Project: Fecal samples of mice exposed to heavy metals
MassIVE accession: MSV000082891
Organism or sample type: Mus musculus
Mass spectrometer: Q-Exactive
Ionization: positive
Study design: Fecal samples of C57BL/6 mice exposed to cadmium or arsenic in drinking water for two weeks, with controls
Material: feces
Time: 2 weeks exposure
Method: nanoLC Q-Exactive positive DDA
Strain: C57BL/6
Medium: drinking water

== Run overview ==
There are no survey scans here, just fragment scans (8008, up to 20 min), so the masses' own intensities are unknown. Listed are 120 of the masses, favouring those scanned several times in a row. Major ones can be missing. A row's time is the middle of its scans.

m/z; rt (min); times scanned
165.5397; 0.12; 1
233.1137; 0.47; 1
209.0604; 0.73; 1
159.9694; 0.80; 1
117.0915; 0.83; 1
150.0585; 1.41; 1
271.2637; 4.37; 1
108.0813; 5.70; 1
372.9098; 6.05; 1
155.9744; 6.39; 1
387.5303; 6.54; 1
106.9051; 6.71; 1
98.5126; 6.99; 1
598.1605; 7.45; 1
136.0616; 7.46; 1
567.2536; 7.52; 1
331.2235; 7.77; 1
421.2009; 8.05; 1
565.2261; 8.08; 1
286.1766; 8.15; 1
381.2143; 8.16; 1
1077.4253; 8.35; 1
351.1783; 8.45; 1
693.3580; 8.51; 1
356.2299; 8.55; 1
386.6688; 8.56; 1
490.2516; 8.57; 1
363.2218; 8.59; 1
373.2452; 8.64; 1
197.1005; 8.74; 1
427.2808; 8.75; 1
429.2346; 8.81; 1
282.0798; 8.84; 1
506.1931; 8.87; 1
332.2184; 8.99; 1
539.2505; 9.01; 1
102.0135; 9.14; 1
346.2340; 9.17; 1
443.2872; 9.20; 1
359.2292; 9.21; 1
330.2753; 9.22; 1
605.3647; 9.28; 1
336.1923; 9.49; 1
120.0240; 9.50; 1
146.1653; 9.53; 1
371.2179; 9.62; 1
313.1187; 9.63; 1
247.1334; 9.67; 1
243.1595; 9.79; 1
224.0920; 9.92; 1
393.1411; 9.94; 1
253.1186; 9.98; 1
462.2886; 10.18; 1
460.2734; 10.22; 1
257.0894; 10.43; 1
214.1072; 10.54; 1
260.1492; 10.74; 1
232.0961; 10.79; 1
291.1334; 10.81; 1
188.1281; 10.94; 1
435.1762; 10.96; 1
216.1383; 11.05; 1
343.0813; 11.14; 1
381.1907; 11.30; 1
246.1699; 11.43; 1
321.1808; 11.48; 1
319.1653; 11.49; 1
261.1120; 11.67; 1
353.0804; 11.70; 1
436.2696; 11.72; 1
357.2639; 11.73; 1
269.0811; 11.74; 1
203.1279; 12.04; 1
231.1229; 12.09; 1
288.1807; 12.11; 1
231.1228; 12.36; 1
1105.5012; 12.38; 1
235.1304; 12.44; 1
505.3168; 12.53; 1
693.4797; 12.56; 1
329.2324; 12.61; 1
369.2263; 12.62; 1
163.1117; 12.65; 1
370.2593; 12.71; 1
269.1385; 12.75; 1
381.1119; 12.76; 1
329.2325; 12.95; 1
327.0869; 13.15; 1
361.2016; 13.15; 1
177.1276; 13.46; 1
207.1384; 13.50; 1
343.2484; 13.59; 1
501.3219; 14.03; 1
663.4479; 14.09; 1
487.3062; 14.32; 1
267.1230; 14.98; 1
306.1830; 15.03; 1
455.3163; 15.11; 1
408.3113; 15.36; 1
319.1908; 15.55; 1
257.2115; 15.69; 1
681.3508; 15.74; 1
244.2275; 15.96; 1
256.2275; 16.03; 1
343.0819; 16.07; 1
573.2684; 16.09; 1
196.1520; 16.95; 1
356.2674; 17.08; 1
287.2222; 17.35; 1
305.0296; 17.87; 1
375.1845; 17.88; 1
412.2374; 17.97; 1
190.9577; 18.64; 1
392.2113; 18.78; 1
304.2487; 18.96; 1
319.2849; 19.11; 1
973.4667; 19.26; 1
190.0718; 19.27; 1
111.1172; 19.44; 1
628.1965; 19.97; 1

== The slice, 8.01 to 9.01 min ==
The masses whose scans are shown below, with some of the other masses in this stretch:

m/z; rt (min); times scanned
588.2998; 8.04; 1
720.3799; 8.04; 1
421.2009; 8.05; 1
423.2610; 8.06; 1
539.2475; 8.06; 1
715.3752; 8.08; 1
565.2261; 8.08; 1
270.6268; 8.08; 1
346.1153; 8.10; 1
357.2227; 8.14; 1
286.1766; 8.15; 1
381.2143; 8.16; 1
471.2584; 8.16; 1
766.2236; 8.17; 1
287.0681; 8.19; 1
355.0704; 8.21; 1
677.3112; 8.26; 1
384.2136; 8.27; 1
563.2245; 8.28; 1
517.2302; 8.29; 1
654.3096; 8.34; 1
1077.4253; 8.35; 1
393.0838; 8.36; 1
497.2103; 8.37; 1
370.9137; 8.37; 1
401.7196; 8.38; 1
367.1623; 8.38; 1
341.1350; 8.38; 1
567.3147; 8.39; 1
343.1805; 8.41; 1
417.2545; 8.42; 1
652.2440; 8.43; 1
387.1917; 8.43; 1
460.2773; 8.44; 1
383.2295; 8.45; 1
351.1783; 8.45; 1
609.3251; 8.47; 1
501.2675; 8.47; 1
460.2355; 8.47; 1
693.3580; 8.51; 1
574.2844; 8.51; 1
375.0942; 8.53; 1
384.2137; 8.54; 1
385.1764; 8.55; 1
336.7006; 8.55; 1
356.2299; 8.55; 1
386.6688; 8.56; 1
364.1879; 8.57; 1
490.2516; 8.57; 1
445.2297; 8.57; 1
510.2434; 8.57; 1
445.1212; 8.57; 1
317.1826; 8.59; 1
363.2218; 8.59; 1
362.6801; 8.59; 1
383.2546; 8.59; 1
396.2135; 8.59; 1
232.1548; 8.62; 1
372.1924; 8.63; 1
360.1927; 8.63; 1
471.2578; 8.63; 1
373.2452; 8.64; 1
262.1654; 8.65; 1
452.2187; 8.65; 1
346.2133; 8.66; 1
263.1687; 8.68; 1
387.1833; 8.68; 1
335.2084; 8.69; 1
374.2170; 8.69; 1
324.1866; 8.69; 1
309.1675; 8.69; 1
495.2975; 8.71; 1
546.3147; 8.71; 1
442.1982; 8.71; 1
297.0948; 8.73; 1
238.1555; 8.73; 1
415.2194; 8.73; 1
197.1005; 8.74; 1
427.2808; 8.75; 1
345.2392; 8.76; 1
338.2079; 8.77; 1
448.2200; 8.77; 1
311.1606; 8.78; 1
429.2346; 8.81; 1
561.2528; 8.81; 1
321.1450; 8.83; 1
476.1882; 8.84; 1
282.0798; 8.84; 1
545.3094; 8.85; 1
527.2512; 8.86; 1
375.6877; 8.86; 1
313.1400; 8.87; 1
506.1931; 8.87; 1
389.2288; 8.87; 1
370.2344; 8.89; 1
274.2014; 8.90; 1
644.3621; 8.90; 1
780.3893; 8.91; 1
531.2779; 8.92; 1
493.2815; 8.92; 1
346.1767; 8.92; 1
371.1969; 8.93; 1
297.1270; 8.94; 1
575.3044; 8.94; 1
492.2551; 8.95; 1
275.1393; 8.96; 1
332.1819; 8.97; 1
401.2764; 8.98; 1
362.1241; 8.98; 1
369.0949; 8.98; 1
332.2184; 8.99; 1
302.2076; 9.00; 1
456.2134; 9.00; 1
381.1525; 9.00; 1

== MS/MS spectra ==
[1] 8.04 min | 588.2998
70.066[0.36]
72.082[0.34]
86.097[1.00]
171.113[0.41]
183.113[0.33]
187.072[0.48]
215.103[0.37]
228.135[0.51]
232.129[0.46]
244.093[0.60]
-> C24H42N7O10+; most likely C24H41N7O10 as [M+H]+. No structure assigned.

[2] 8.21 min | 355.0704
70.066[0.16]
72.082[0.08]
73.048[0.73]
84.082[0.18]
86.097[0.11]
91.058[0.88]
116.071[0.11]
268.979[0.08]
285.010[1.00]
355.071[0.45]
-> Likely metal adduct ion.

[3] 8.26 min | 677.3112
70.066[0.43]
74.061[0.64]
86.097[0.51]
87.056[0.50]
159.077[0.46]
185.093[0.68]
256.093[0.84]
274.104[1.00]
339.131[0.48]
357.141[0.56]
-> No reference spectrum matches. Formula: undetermined. Fragments with one fitting formula: 159.077 C6H11N2O3+, 87.056 C3H7N2O+, 86.097 C5H12N+, 74.061 C3H8NO+, 70.066 C4H8N+.

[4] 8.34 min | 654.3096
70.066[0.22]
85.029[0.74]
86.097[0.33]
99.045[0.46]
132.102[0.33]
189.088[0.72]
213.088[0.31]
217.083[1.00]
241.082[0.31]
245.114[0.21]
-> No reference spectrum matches. Formula: undetermined. Fragments with one fitting formula: 99.045 C5H7O2+, 86.097 C5H12N+, 85.029 C4H5O2+, 70.066 C4H8N+.

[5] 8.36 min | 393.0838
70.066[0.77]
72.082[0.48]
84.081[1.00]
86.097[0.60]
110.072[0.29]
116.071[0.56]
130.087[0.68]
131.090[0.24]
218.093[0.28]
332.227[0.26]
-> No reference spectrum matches. Formula: undetermined. Fragments with one fitting formula: 116.071 C5H10NO2+, 86.097 C5H12N+, 84.081 C5H10N+, 72.082 C4H10N+, 70.066 C4H8N+.

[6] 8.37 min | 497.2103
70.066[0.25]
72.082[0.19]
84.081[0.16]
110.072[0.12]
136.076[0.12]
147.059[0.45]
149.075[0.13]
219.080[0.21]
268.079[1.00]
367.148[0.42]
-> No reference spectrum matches. Formula: undetermined. Fragments with one fitting formula: 110.072 C5H8N3+, 84.081 C5H10N+, 72.082 C4H10N+, 70.066 C4H8N+.

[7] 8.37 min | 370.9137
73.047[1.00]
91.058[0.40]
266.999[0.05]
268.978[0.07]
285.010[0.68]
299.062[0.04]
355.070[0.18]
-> Likely siloxane background ion.

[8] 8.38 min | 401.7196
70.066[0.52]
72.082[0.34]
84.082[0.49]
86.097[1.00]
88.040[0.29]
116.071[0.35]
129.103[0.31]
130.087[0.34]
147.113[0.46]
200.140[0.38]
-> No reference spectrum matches. Formula: undetermined. Fragments with one fitting formula: 147.113 C6H15N2O2+, 116.071 C5H10NO2+, 86.097 C5H12N+, 84.082 C5H10N+, 70.066 C4H8N+.

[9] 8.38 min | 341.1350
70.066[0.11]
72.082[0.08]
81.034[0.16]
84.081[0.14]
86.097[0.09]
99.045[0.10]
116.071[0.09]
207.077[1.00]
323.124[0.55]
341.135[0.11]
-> Ion formula probably C15H21N2O7+.
Possible structures for C15H20N2O7 [M+H]+ (probability): Cc1cc2[nH]c(=O)c(=O)n(CC(O)C(O)C(O)CO)c2cc1CO (in silico) 0.12 | none of these 0.88

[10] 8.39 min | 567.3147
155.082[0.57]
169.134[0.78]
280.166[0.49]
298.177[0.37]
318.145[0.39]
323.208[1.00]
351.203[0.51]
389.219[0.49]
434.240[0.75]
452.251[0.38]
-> C26H43N6O8+; most likely C26H42N6O8 as [M+H]+. No structure assigned. Class: Polypeptides.
Possible structures for C26H42N6O8 [M+H]+ (probability): CC(C)C(NC(=O)C1CCCN1C(=O)CNC(=O)C1CCCN1)C(=O)NC(C(=O)N1CCCC1C(=O)O)C(C)O (in silico) 0.21 | none of these 0.79

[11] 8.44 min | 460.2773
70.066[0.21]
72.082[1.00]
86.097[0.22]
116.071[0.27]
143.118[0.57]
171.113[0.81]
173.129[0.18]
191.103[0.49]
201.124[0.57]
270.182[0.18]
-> C20H38N5O7+; most likely C20H37N5O7 as [M+H]+. No structure assigned. Class: Carboxylic acids and derivatives.

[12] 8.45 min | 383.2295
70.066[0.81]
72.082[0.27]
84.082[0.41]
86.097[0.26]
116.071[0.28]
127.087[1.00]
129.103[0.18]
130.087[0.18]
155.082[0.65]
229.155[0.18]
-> C18H31N4O5+; most likely C18H30N4O5 as [M+H]+. No structure assigned.

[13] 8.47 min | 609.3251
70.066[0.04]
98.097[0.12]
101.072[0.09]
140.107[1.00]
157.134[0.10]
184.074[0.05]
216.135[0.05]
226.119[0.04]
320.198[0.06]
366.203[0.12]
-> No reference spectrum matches. Formula: undetermined. Fragments with one fitting formula: 101.072 C4H9N2O+, 98.097 C6H12N+.

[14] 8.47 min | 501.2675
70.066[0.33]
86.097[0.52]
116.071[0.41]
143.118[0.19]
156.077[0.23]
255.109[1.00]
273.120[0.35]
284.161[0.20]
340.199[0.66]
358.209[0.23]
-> C21H37N6O8+; most likely C21H36N6O8 as [M+H]+. No structure assigned. Class: Polypeptides.

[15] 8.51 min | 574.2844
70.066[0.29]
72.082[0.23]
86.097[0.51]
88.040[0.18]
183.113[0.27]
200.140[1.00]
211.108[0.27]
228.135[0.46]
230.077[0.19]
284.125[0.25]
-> Assigned product ions: 228.135 C10H18N3O3+, 200.140 C9H18N3O2+, 86.097 C5H12N+. C23H40N7O10+; most likely C23H39N7O10 as [M+H]+. No structure assigned. Class: Carboxylic acids and derivatives.

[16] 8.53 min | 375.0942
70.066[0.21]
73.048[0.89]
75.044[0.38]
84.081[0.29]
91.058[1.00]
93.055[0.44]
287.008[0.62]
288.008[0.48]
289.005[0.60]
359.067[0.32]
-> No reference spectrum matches. Formula: undetermined. Fragments with one fitting formula: 93.055 C3H9O3+, 84.081 C5H10N+, 75.044 C3H7O2+, 70.066 C4H8N+.

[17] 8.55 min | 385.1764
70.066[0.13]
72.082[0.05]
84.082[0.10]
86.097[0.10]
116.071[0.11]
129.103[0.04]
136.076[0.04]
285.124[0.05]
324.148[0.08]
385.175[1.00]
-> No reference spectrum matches. Formula: undetermined. Fragments with one fitting formula: 116.071 C5H10NO2+, 86.097 C5H12N+, 84.082 C5H10N+, 72.082 C4H10N+, 70.066 C4H8N+.

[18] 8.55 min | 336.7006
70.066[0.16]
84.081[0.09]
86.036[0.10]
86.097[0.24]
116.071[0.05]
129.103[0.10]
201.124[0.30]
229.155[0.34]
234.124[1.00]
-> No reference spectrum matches. Formula: undetermined. Fragments with one fitting formula: 116.071 C5H10NO2+, 86.097 C5H12N+, 84.081 C5H10N+, 70.066 C4H8N+.

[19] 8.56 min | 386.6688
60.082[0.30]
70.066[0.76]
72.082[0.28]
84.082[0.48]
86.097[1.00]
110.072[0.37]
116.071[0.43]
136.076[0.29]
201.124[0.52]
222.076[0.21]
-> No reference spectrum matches. Formula: undetermined. Fragments with one fitting formula: 116.071 C5H10NO2+, 110.072 C5H8N3+, 86.097 C5H12N+, 84.082 C5H10N+, 70.066 C4H8N+.

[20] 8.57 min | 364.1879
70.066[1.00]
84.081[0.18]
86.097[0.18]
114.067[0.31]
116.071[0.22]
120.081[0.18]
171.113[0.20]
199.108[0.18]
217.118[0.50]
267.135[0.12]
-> C18H26N3O5+; most likely C18H25N3O5 as [M+H]+. No structure assigned.

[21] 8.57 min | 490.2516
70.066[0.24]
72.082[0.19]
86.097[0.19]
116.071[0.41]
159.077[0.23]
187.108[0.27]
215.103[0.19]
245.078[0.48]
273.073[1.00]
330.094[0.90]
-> C20H36N5O9+; most likely C20H35N5O9 as [M+H]+. No structure assigned.

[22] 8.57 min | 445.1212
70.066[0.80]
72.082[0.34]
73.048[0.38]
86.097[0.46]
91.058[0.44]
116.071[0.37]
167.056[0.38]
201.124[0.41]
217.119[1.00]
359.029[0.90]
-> [M+K]+ of C20H26N2O5S; a weak lead is alacepril, CC(=O)SCC(C)C(=O)N1CCCC1C(=O)NC(Cc1ccccc1)C(=O)O or something close to it.
Possible structures for C20H26N2O5S [M+K]+ (probability): alacepril, CC(=O)SCC(C)C(=O)N1CCCC1C(=O)NC(Cc1ccccc1)C(=O)O 0.32 | none of these 0.68

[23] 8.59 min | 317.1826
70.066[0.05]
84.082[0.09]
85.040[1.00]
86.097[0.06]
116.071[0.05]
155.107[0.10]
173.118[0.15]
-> Level 4: C13H24N4O5 | [M+H]+.

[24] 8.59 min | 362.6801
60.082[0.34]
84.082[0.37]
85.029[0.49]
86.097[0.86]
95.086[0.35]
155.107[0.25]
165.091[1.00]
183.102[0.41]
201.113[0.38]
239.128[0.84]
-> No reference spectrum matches. Formula: undetermined. Fragments with one fitting formula: 95.086 C7H11+, 86.097 C5H12N+, 85.029 C4H5O2+, 84.082 C5H10N+, 60.082 C3H10N+.

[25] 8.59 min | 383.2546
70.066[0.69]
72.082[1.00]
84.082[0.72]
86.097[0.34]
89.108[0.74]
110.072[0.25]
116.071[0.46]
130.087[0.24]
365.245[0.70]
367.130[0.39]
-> Fragments: 365.245 C20H33N2O4+, 116.071 C5H10NO2+, 89.108 C4H13N2+, 84.082 C5H10N+, 72.082 C4H10N+, 70.066 C4H8N+. C20H35N2O5+; most likely C20H34N2O5 as [M+H]+. No structure assigned.

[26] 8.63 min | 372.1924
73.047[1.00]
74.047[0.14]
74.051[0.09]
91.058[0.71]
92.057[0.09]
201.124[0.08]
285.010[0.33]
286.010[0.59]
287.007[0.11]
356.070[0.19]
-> Likely metal adduct ion.

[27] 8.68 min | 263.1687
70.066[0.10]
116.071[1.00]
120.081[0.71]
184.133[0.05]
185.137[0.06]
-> C12H24NO5+; most likely C12H23NO5 as [M+H]+. No structure assigned. What was isolated is the M+1 isotope of that ion.

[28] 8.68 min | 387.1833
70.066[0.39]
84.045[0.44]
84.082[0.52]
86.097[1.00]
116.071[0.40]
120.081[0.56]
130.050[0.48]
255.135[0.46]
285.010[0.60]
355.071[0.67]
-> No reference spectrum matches. Formula: undetermined. Fragments with one fitting formula: 130.050 C5H8NO3+, 120.081 C8H10N+, 86.097 C5H12N+, 84.082 C5H10N+, 84.045 C4H6NO+.

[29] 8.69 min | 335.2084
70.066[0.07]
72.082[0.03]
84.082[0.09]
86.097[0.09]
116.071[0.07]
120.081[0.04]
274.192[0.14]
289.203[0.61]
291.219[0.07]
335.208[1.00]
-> Formula C17H26N4O3 ([M+H]+), rings plus double bonds: 7. No structure assigned.

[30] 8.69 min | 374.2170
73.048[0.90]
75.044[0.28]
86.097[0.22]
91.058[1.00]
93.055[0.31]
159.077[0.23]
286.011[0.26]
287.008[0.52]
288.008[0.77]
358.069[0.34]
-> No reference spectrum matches. Formula: undetermined. Fragments with one fitting formula: 159.077 C6H11N2O3+, 93.055 C3H9O3+, 86.097 C5H12N+, 75.044 C3H7O2+.

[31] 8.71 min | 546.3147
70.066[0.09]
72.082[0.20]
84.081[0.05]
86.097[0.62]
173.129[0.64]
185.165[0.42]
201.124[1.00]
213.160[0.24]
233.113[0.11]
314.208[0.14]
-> C24H44N5O9+; most likely C24H43N5O9 as [M+H]+. No structure assigned.

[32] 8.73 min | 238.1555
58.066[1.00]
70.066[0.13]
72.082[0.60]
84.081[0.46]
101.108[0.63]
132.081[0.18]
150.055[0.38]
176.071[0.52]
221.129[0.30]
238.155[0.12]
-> Ion formula C12H20N3O2+; adduct and structure open.

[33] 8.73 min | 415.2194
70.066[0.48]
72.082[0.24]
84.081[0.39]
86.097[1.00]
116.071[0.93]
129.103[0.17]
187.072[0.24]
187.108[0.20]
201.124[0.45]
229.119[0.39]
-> Peaks explained: 201.124 C9H17N2O3+, 116.071 C5H10NO2+, 86.097 C5H12N+, 70.066 C4H8N+. C18H31N4O7+; most likely C18H30N4O7 as [M+H]+. No structure assigned.

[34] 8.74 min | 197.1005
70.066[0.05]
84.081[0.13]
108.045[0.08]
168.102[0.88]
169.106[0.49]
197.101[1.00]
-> C10H14NO3+; most likely C10H13NO3 as [M+H]+. No structure assigned. Class: Pyridines and derivatives. What was isolated is the M+1 isotope of that ion.

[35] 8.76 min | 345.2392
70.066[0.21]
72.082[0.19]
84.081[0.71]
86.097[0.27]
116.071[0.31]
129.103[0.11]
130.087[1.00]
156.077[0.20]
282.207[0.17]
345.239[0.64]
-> Assigned ions: 130.087 C6H12NO2+, 116.071 C5H10NO2+, 86.097 C5H12N+, 84.081 C5H10N+. C17H33N2O5+; most likely C17H32N2O5 as [M+H]+. No structure assigned.
Possible structures for C17H32N2O5 [M+H]+ (probability): NCCCCC(NC(=O)CCCCCCCCCC(=O)O)C(=O)O (in silico) 0.07 | NC(CCCCNC(=O)CCCCCCCCCC(=O)O)C(=O)O (in silico) 0.03 | none of these 0.90

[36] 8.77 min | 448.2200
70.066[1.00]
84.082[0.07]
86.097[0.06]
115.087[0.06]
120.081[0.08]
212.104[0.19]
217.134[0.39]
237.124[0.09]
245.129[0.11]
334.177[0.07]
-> Fragment formulas: 217.134 C13H17N2O+, 70.066 C4H8N+. C21H30N5O6+; most likely C21H29N5O6 as [M+H]+. No structure assigned. Class: Polypeptides.
Possible structures for C21H29N5O6 [M+H]+ (probability): CC(NC(=O)C(Cc1ccccc1)NC(=O)C1CCCN1C(=O)C(N)CC(N)=O)C(=O)O (in silico) 0.14 | none of these 0.86

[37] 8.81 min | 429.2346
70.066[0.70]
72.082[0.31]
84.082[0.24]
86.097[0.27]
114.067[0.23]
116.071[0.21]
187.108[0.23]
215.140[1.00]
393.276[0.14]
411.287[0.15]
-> Assigned ions: 215.140 C10H19N2O3+, 70.066 C4H8N+. C19H33N4O7+; most likely C19H32N4O7 as [M+H]+. No structure assigned. Class: Polypeptides.

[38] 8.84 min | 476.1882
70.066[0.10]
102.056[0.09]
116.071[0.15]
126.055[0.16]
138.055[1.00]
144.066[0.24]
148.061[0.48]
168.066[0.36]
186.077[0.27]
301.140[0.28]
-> (anNAM)-Ae, C19H29N3O11, [M+H]+, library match (level 2). SMILES CC(=O)NC1C2OCC(O2)C(O)C1OC(C)C(=O)NC(C)C(=O)NC(CCC(=O)O)C(=O)O Isomers are not excluded.

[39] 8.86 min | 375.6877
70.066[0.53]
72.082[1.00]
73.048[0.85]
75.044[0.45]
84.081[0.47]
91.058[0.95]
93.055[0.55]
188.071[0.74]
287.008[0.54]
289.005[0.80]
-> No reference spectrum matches. Formula: undetermined. Fragments with one fitting formula: 93.055 C3H9O3+, 84.081 C5H10N+, 75.044 C3H7O2+, 72.082 C4H10N+, 70.066 C4H8N+.

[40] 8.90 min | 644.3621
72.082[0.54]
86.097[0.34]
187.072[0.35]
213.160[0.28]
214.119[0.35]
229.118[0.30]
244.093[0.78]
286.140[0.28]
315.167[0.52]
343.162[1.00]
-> Peaks explained: 244.093 C9H14N3O5+, 72.082 C4H10N+. C28H50N7O10+; most likely C28H49N7O10 as [M+H]+. No structure assigned. Class: Carboxylic acids and derivatives.

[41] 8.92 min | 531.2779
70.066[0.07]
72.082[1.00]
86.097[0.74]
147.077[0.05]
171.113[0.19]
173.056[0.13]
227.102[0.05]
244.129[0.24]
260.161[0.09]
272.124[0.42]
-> Assigned ions: 272.124 C11H18N3O5+, 86.097 C5H12N+, 72.082 C4H10N+. Ion formula C22H39N6O9+; adduct and structure open. Class: Carboxylic acids and derivatives.

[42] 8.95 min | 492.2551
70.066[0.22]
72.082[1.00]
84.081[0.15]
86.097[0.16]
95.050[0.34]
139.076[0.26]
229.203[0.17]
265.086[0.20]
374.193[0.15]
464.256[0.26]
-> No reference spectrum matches. Formula: undetermined. Fragments with one fitting formula: 95.050 C6H7O+, 86.097 C5H12N+, 84.081 C5H10N+, 72.082 C4H10N+, 70.066 C4H8N+.

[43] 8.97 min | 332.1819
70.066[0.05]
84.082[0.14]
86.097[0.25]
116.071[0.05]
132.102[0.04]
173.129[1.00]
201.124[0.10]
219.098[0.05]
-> C14H26N3O6+; most likely C14H25N3O6 as [M+H]+. No structure assigned.

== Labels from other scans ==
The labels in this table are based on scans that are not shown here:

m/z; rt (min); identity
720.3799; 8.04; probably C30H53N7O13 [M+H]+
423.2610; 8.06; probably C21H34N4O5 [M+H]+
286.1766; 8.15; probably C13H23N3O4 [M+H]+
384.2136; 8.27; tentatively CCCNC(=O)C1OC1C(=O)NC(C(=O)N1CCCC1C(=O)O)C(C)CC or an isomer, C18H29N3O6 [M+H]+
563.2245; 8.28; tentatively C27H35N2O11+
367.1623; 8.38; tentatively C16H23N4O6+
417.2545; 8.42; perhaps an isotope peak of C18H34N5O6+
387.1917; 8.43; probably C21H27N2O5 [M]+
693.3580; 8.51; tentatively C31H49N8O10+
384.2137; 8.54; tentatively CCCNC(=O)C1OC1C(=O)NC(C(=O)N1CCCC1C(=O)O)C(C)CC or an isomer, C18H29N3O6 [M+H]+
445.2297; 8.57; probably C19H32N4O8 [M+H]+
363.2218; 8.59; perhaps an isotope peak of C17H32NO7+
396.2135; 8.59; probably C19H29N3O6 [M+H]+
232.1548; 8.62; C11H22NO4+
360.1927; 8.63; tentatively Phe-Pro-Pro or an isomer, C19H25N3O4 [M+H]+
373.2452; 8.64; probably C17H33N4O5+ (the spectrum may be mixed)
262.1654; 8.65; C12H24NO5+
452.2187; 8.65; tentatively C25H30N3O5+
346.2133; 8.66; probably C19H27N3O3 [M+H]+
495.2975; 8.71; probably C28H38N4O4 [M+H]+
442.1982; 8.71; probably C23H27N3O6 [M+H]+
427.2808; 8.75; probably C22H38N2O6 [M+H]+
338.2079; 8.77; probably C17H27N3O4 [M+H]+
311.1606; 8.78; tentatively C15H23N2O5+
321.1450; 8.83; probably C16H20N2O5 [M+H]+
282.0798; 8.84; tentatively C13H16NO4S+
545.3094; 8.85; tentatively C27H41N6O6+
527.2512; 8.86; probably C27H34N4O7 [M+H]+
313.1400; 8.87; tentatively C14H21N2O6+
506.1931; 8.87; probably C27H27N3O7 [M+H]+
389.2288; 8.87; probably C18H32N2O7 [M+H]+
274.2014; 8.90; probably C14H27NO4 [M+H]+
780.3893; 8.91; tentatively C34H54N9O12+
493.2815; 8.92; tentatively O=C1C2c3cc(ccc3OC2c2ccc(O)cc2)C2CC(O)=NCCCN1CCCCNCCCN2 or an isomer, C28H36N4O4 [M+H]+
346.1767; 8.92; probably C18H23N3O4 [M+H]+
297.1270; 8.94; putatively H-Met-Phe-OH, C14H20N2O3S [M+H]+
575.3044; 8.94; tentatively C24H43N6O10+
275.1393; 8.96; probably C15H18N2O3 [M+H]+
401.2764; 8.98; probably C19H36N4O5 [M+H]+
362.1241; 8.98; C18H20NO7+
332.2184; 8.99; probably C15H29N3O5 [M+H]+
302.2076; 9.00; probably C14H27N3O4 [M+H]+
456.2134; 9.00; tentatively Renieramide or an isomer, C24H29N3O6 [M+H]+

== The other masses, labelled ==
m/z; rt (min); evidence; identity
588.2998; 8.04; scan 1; probably C24H41N7O10 [M+H]+
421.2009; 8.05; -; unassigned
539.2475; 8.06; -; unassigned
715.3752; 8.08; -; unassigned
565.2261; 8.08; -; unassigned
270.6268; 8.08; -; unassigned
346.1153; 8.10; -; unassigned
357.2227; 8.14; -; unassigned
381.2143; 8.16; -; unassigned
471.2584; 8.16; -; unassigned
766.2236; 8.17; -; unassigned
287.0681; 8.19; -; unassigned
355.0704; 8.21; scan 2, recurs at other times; probably a metal adduct ion (perhaps background, or a peak's tail)
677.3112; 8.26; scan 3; unassigned
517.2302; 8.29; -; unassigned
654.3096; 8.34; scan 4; unassigned
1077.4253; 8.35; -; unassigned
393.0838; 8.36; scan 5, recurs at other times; unassigned (perhaps background, or a peak's tail)
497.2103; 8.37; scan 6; unassigned
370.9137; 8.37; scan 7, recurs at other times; probably a siloxane background ion (perhaps background, or a peak's tail)
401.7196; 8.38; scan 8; unassigned
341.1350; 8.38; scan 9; tentatively C15H21N2O7+
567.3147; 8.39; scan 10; probably C26H42N6O8 [M+H]+
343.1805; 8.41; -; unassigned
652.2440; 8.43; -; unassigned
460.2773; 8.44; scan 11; probably C20H37N5O7 [M+H]+
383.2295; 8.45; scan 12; probably C18H30N4O5 [M+H]+
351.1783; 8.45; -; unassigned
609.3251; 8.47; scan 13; unassigned
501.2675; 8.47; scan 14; probably C21H36N6O8 [M+H]+
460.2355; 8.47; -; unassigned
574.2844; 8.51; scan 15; probably C23H39N7O10 [M+H]+
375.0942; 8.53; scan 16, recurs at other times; unassigned (perhaps background, or a peak's tail)
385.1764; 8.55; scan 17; unassigned
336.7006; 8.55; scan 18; unassigned
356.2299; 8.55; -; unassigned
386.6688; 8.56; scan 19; unassigned
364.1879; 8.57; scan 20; probably C18H25N3O5 [M+H]+
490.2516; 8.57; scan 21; probably C20H35N5O9 [M+H]+
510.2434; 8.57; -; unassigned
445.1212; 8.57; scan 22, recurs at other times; tentatively alacepril or an isomer, C20H26N2O5S [M+K]+ (perhaps background, or a peak's tail)
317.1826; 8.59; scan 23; probably C13H24N4O5 [M+H]+
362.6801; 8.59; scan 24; unassigned
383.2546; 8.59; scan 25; probably C20H34N2O5 [M+H]+
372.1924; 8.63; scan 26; probably a metal adduct ion
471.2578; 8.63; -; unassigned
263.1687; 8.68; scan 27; perhaps an isotope peak of C12H24NO5+
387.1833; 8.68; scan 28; unassigned
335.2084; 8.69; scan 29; probably C17H26N4O3 [M+H]+
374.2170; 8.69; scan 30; unassigned
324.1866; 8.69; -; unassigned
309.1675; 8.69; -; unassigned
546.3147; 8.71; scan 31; probably C24H43N5O9 [M+H]+
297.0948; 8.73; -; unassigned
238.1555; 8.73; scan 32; C12H20N3O2+
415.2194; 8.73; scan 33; probably C18H30N4O7 [M+H]+
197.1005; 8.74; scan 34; perhaps an isotope peak of C10H14NO3+
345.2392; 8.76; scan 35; probably C17H32N2O5 [M+H]+
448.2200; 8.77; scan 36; probably C21H29N5O6 [M+H]+
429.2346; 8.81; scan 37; probably C19H32N4O7 [M+H]+
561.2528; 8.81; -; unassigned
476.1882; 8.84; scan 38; putatively (anNAM)-Ae, C19H29N3O11 [M+H]+
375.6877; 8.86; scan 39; unassigned
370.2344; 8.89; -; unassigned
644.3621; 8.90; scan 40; probably C28H49N7O10 [M+H]+
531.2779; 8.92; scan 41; C22H39N6O9+
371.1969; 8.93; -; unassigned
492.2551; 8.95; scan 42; unassigned
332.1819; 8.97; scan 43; probably C14H25N3O6 [M+H]+
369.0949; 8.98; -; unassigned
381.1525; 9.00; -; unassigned